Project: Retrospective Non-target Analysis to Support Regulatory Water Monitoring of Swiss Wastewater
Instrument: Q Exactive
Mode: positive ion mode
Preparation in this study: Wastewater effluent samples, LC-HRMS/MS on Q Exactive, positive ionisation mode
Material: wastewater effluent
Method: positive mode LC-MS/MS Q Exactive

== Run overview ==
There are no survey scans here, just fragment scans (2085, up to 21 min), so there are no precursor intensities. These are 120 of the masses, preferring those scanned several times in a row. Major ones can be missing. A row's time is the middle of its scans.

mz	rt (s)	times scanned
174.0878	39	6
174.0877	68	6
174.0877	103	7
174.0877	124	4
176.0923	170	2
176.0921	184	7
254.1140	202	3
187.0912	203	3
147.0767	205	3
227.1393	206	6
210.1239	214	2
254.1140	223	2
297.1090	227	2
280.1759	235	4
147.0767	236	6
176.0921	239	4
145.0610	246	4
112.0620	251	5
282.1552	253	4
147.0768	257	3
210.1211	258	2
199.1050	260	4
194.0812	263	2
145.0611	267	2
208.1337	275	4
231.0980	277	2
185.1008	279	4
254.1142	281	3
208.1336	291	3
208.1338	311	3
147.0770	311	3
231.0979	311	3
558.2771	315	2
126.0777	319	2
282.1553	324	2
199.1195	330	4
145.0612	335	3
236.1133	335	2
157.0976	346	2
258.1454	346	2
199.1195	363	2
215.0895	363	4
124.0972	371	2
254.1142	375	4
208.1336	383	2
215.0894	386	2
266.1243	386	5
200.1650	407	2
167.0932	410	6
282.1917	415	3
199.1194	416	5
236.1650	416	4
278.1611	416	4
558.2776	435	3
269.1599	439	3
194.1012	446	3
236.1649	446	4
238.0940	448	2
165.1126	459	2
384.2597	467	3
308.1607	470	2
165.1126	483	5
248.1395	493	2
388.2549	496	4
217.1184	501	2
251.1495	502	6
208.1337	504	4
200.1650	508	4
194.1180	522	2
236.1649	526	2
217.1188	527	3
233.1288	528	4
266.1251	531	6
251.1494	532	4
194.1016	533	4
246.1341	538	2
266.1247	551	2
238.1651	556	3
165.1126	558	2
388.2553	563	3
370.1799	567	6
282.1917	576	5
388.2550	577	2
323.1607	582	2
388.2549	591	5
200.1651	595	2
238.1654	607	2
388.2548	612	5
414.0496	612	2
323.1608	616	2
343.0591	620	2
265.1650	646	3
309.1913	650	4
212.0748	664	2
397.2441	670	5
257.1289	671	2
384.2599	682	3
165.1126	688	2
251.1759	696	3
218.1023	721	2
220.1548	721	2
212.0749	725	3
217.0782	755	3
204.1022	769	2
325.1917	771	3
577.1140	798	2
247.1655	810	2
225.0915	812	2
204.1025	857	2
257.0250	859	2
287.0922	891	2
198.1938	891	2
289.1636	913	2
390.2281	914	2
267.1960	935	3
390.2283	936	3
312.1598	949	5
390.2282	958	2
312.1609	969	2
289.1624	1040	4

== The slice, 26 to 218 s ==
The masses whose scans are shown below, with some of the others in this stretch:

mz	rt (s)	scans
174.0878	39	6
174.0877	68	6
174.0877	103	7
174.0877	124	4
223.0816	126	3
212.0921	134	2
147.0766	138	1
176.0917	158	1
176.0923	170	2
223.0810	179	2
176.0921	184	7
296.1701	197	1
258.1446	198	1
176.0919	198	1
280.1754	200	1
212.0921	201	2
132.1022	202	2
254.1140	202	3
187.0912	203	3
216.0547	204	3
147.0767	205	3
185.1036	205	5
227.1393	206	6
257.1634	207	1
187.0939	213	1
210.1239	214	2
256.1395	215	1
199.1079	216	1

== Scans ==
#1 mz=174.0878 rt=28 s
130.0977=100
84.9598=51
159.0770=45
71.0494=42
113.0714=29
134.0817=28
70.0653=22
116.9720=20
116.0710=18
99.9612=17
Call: Ion formula probably C6H12N3O3+. (p = 0.71).
Ranked candidates for C6H11N3O3 [M+H]+:
- 2-oxoarginine, N=C(N)NCCCC(=O)C(=O)O (0.33)
- none of these (0.67)
Peak assignments:
- 70.0653 = C4H8N+
- 71.0494 = C4H7O+
- 113.0714 = C5H9N2O+
- 116.0710 = C5H10NO2+
- 130.0977 = C5H12N3O+
- 134.0817 = C5H12NO3+

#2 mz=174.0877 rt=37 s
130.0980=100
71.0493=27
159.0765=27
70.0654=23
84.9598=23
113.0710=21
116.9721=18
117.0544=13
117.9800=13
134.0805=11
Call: Ion formula probably C6H12N3O3+. (p = 0.71).
Ranked candidates for C6H11N3O3 [M+H]+:
- 2-oxoarginine, N=C(N)NCCCC(=O)C(=O)O (0.33)
- none of these (0.67)
Peak assignments:
- 70.0654 = C4H8N+
- 71.0493 = C4H7O+
- 113.0710 = C5H9N2O+
- 117.0544 = C5H9O3+
- 130.0980 = C5H12N3O+

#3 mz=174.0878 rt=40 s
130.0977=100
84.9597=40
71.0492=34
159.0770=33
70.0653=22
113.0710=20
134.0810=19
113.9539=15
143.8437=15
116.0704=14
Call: Ion formula probably C6H12N3O3+. (p = 0.71).
Ranked candidates for C6H11N3O3 [M+H]+:
- 2-oxoarginine, N=C(N)NCCCC(=O)C(=O)O (0.33)
- none of these (0.67)
Peak assignments:
- 70.0653 = C4H8N+
- 71.0492 = C4H7O+
- 113.0710 = C5H9N2O+
- 116.0704 = C5H10NO2+
- 130.0977 = C5H12N3O+
- 134.0810 = C5H12NO3+

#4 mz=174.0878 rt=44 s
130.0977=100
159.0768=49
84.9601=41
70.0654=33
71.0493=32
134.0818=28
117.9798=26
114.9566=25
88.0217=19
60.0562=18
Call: Ion formula probably C6H12N3O3+. (p = 0.71).
Ranked candidates for C6H11N3O3 [M+H]+:
- 2-oxoarginine, N=C(N)NCCCC(=O)C(=O)O (0.33)
- none of these (0.67)
Peak assignments:
- 70.0654 = C4H8N+
- 71.0493 = C4H7O+
- 130.0977 = C5H12N3O+
- 134.0818 = C5H12NO3+

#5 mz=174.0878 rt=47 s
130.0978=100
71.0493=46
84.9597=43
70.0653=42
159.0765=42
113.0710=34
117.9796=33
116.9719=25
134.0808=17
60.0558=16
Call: Ion formula probably C6H12N3O3+. (p = 0.71).
Ranked candidates for C6H11N3O3 [M+H]+:
- 2-oxoarginine, N=C(N)NCCCC(=O)C(=O)O (0.33)
- none of these (0.67)
Peak assignments:
- 70.0653 = C4H8N+
- 71.0493 = C4H7O+
- 113.0710 = C5H9N2O+
- 130.0978 = C5H12N3O+
- 134.0808 = C5H12NO3+

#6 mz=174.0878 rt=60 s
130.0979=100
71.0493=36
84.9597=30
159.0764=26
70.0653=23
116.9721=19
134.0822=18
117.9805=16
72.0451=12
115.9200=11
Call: Ion formula probably C6H12N3O3+. (p = 0.71).
Ranked candidates for C6H11N3O3 [M+H]+:
- 2-oxoarginine, N=C(N)NCCCC(=O)C(=O)O (0.33)
- none of these (0.67)
Peak assignments:
- 70.0653 = C4H8N+
- 71.0493 = C4H7O+
- 72.0451 = C3H6NO+
- 130.0979 = C5H12N3O+
- 134.0822 = C5H12NO3+

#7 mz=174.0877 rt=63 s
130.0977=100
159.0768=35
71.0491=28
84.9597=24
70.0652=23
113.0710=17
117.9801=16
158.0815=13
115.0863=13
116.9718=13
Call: Ion formula probably C6H12N3O3+. (p = 0.71).
Ranked candidates for C6H11N3O3 [M+H]+:
- 2-oxoarginine, N=C(N)NCCCC(=O)C(=O)O (0.33)
- none of these (0.67)
Peak assignments:
- 70.0652 = C4H8N+
- 71.0491 = C4H7O+
- 113.0710 = C5H9N2O+
- 115.0863 = C5H11N2O+
- 130.0977 = C5H12N3O+

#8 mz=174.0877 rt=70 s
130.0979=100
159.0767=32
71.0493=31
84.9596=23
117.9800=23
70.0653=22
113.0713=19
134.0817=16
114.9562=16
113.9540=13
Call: Ion formula probably C6H12N3O3+. (p = 0.71).
Ranked candidates for C6H11N3O3 [M+H]+:
- 2-oxoarginine, N=C(N)NCCCC(=O)C(=O)O (0.33)
- none of these (0.67)
Peak assignments:
- 70.0653 = C4H8N+
- 71.0493 = C4H7O+
- 113.0713 = C5H9N2O+
- 130.0979 = C5H12N3O+
- 134.0817 = C5H12NO3+

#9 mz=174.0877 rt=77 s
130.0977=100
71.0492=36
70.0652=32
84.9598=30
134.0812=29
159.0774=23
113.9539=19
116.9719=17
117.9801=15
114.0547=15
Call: Ion formula probably C6H12N3O3+. (p = 0.71).
Ranked candidates for C6H11N3O3 [M+H]+:
- 2-oxoarginine, N=C(N)NCCCC(=O)C(=O)O (0.33)
- none of these (0.67)
Peak assignments:
- 70.0652 = C4H8N+
- 71.0492 = C4H7O+
- 114.0547 = C5H8NO2+
- 130.0977 = C5H12N3O+
- 134.0812 = C5H12NO3+

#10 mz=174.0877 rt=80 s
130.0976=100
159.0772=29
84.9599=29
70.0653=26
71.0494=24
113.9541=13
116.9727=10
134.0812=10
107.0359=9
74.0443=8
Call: Ion formula probably C6H12N3O3+. (p = 0.71).
Ranked candidates for C6H11N3O3 [M+H]+:
- 2-oxoarginine, N=C(N)NCCCC(=O)C(=O)O (0.33)
- none of these (0.67)
Peak assignments:
- 70.0653 = C4H8N+
- 71.0494 = C4H7O+
- 130.0976 = C5H12N3O+
- 134.0812 = C5H12NO3+

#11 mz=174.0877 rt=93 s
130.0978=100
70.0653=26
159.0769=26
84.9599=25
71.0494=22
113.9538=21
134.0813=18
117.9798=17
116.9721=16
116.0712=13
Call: Ion formula probably C6H12N3O3+. (p = 0.71).
Ranked candidates for C6H11N3O3 [M+H]+:
- 2-oxoarginine, N=C(N)NCCCC(=O)C(=O)O (0.33)
- none of these (0.67)
Peak assignments:
- 70.0653 = C4H8N+
- 71.0494 = C4H7O+
- 116.0712 = C5H10NO2+
- 130.0978 = C5H12N3O+
- 134.0813 = C5H12NO3+

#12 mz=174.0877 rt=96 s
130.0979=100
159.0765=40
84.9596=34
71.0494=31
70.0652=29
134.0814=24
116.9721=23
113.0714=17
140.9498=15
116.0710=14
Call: Ion formula probably C6H12N3O3+. (p = 0.71).
Ranked candidates for C6H11N3O3 [M+H]+:
- 2-oxoarginine, N=C(N)NCCCC(=O)C(=O)O (0.33)
- none of these (0.67)
Peak assignments:
- 70.0652 = C4H8N+
- 71.0494 = C4H7O+
- 113.0714 = C5H9N2O+
- 116.0710 = C5H10NO2+
- 130.0979 = C5H12N3O+
- 134.0814 = C5H12NO3+

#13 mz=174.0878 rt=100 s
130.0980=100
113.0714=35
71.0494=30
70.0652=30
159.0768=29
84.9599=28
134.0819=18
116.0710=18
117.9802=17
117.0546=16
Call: Ion formula probably C6H12N3O3+. (p = 0.71).
Ranked candidates for C6H11N3O3 [M+H]+:
- 2-oxoarginine, N=C(N)NCCCC(=O)C(=O)O (0.33)
- none of these (0.67)
Peak assignments:
- 70.0652 = C4H8N+
- 71.0494 = C4H7O+
- 113.0714 = C5H9N2O+
- 116.0710 = C5H10NO2+
- 117.0546 = C5H9O3+
- 130.0980 = C5H12N3O+
- 134.0819 = C5H12NO3+

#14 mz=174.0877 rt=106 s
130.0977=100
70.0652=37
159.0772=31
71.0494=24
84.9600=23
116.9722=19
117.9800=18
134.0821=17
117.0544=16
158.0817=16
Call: Ion formula probably C6H12N3O3+. (p = 0.71).
Ranked candidates for C6H11N3O3 [M+H]+:
- 2-oxoarginine, N=C(N)NCCCC(=O)C(=O)O (0.33)
- none of these (0.67)
Peak assignments:
- 70.0652 = C4H8N+
- 71.0494 = C4H7O+
- 117.0544 = C5H9O3+
- 130.0977 = C5H12N3O+
- 134.0821 = C5H12NO3+

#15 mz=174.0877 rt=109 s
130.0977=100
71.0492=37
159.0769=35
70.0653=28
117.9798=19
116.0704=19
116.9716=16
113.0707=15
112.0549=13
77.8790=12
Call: Ion formula probably C6H12N3O3+. (p = 0.71).
Ranked candidates for C6H11N3O3 [M+H]+:
- 2-oxoarginine, N=C(N)NCCCC(=O)C(=O)O (0.33)
- none of these (0.67)
Peak assignments:
- 70.0653 = C4H8N+
- 71.0492 = C4H7O+
- 113.0707 = C5H9N2O+
- 116.0704 = C5H10NO2+
- 130.0977 = C5H12N3O+

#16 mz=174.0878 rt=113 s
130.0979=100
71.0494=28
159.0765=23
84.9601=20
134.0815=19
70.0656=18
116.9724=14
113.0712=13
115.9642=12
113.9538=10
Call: Ion formula probably C6H12N3O3+. (p = 0.71).
Ranked candidates for C6H11N3O3 [M+H]+:
- 2-oxoarginine, N=C(N)NCCCC(=O)C(=O)O (0.33)
- none of these (0.67)
Peak assignments:
- 70.0656 = C4H8N+
- 71.0494 = C4H7O+
- 113.0712 = C5H9N2O+
- 130.0979 = C5H12N3O+
- 134.0815 = C5H12NO3+

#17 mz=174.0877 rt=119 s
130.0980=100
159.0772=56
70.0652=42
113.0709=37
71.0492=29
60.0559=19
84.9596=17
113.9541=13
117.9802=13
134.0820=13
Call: Ion formula probably C6H12N3O3+. (p = 0.71).
Ranked candidates for C6H11N3O3 [M+H]+:
- 2-oxoarginine, N=C(N)NCCCC(=O)C(=O)O (0.33)
- none of these (0.67)
Peak assignments:
- 70.0652 = C4H8N+
- 71.0492 = C4H7O+
- 113.0709 = C5H9N2O+
- 130.0980 = C5H12N3O+
- 134.0820 = C5H12NO3+

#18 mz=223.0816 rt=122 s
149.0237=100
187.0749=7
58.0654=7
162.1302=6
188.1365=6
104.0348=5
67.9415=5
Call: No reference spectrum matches. Formula: undetermined. Low-mass fragments fit 104.0348 C3H6NO3+, 58.0654 C3H8N+.

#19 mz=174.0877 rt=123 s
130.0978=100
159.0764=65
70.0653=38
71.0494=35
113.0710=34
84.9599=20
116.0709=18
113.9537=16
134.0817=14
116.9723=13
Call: Ion formula probably C6H12N3O3+. (p = 0.71).
Ranked candidates for C6H11N3O3 [M+H]+:
- 2-oxoarginine, N=C(N)NCCCC(=O)C(=O)O (0.33)
- none of these (0.67)
Peak assignments:
- 70.0653 = C4H8N+
- 71.0494 = C4H7O+
- 113.0710 = C5H9N2O+
- 116.0709 = C5H10NO2+
- 130.0978 = C5H12N3O+
- 134.0817 = C5H12NO3+

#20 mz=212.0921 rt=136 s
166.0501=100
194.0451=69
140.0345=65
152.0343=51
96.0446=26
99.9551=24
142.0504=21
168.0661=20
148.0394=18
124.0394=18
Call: The ion is C10H14NO4+. (p = 0.99).
Peak assignments:
- 96.0446 = C5H6NO+
- 124.0394 = C6H6NO2+
- 140.0345 = C6H6NO3+
- 142.0504 = C6H8NO3+
- 148.0394 = C8H6NO2+
- 152.0343 = C7H6NO3+
- 166.0501 = C8H8NO3+
- 168.0661 = C8H10NO3+

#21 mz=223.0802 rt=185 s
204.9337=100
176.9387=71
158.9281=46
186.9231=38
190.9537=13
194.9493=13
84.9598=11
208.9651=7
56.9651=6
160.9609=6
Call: Likely inorganic or metal-containing ion. (p = 0.80)

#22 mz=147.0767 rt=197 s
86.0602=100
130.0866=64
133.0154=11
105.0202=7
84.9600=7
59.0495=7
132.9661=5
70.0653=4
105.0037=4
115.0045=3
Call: Ion C5H11N2O3+, likely [M+H]+ of C5H10N2O3; structure open. (p = 0.94).
Peak assignments:
- 59.0495 = C3H7O+
- 70.0653 = C4H8N+
- 86.0602 = C4H8NO+

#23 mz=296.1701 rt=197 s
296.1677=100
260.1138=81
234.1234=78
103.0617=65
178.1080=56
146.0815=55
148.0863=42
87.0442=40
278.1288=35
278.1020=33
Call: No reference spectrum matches. Formula: undetermined. Low-mass fragments fit 146.0815 C6H12NO3+, 87.0442 C4H7O2+.

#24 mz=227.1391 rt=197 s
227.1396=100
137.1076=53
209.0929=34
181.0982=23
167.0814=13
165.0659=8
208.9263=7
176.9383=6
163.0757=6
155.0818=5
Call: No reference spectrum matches. Formula: undetermined. Precursor loses C2H6O to 181.0982. Low-mass fragments fit 155.0818 C7H11N2O2+, 137.1076 C8H13N2+.

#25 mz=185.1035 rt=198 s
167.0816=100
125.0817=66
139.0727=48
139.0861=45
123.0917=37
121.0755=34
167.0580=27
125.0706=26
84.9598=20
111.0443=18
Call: Ion formula probably C7H13N4O2+.

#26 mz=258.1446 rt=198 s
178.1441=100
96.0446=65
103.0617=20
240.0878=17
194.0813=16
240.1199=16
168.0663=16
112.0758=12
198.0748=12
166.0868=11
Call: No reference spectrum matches. Formula: undetermined. Low-mass fragments fit 168.0663 C8H10NO3+, 166.0868 C9H12NO2+, 112.0758 C6H10NO+, 96.0446 C5H6NO+.

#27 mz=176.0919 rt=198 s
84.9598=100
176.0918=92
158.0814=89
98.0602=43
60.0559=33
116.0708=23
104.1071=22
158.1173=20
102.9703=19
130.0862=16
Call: Ion C7H14NO4+, likely [M+H]+ of C7H13NO4; structure open. (p = 0.93).
Peak assignments:
- 98.0602 = C5H8NO+
- 104.1071 = C5H14NO+
- 116.0708 = C5H10NO2+
- 130.0862 = C6H12NO2+
- 158.0814 = C7H12NO3+
- 176.0918 = C7H14NO4+ precursor

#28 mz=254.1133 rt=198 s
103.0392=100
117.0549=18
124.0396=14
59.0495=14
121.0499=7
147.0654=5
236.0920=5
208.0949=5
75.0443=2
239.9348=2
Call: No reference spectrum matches. Formula: undetermined. Low-mass fragments fit 147.0654 C6H11O4+, 124.0396 C6H6NO2+, 121.0499 C4H9O4+, 117.0549 C5H9O3+, 103.0392 C4H7O3+, 59.0495 C3H7O+.

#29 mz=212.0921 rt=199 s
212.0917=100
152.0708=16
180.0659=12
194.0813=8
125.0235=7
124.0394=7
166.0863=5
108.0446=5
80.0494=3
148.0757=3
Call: The ion is C10H14NO4+. (p = 0.95).
Peak assignments:
- 80.0494 = C5H6N+
- 108.0446 = C6H6NO+
- 124.0394 = C6H6NO2+
- 125.0235 = C6H5O3+
- 148.0757 = C9H10NO+
- 152.0708 = C8H10NO2+
- 166.0863 = C9H12NO2+
- 180.0659 = C9H10NO3+
- 194.0813 = C10H12NO3+
- 212.0917 = C10H14NO4+ precursor

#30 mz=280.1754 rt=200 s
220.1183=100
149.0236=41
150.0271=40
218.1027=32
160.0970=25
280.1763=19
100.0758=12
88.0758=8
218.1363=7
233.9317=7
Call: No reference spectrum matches. Formula: undetermined. Low-mass fragments fit 160.0970 C7H14NO3+, 100.0758 C5H10NO+, 88.0758 C4H10NO+.

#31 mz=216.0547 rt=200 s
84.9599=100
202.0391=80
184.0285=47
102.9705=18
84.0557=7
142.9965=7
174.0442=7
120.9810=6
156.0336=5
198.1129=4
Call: Likely calcium adduct ion: CaC7H14NO4+. (p = 0.68)

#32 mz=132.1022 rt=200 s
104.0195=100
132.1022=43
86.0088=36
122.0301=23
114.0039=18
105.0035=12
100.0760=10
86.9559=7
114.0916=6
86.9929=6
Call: The ion is C6H14NO2+. Much of the strong signal is not assigned to this ion.

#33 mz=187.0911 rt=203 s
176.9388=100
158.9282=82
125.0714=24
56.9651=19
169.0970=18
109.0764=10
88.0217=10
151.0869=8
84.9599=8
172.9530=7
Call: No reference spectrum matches. Formula: undetermined. Low-mass fragments fit 125.0714 C6H9N2O+, 109.0764 C6H9N2+.

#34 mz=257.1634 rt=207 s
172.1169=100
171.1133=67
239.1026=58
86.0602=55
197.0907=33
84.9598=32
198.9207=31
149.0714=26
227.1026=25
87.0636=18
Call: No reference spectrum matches. Formula: undetermined. Low-mass fragments fit 86.0602 C4H8NO+.

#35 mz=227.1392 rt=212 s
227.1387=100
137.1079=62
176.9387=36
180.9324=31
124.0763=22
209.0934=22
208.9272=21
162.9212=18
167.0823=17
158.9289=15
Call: Ion formula probably C11H19N2O3+. A better scan would help confirm this.

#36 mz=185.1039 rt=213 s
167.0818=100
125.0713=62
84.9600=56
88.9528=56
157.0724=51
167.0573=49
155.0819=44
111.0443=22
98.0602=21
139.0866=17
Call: Ion formula probably C7H13N4O2+. A better scan would help confirm this.

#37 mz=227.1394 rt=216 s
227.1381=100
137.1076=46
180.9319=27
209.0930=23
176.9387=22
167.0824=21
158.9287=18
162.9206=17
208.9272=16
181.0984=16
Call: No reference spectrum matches. Formula: undetermined. Precursor loses C2H6O to 181.0984. Low-mass fragments fit 167.0824 C8H11N2O2+, 137.1076 C8H13N2+.

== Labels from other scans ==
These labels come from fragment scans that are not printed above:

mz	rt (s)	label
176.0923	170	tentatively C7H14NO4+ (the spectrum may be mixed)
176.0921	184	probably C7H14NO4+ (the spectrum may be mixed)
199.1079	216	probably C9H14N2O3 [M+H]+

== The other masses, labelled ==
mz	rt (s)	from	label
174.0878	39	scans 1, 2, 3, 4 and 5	tentatively C6H12N3O3+
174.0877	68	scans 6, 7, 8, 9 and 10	tentatively C6H12N3O3+
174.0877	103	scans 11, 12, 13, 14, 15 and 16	tentatively C6H12N3O3+
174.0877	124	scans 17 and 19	tentatively C6H12N3O3+
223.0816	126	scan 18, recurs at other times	unknown (perhaps background, or a peak's tail)
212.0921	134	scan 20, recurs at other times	C10H14NO4+ (perhaps background, or a peak's tail)
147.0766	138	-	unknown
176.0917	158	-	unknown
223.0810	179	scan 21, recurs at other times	probably an inorganic or metal-containing ion (perhaps background, or a peak's tail)
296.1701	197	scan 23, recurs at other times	unknown (perhaps background, or a peak's tail)
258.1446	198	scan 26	unknown
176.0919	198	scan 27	probably C7H13NO4 [M+H]+
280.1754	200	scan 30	unknown
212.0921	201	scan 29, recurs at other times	C10H14NO4+ (perhaps background, or a peak's tail)
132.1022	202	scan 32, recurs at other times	probably C6H14NO2+ (the spectrum may be mixed) (perhaps background, or a peak's tail)
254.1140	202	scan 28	unknown
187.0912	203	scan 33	unknown
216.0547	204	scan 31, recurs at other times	probably a calcium adduct ion (perhaps background, or a peak's tail)
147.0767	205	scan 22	probably C5H10N2O3 [M+H]+
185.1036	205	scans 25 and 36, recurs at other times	tentatively C7H13N4O2+ (perhaps background, or a peak's tail)
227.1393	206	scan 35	tentatively C11H19N2O3+
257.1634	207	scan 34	unknown
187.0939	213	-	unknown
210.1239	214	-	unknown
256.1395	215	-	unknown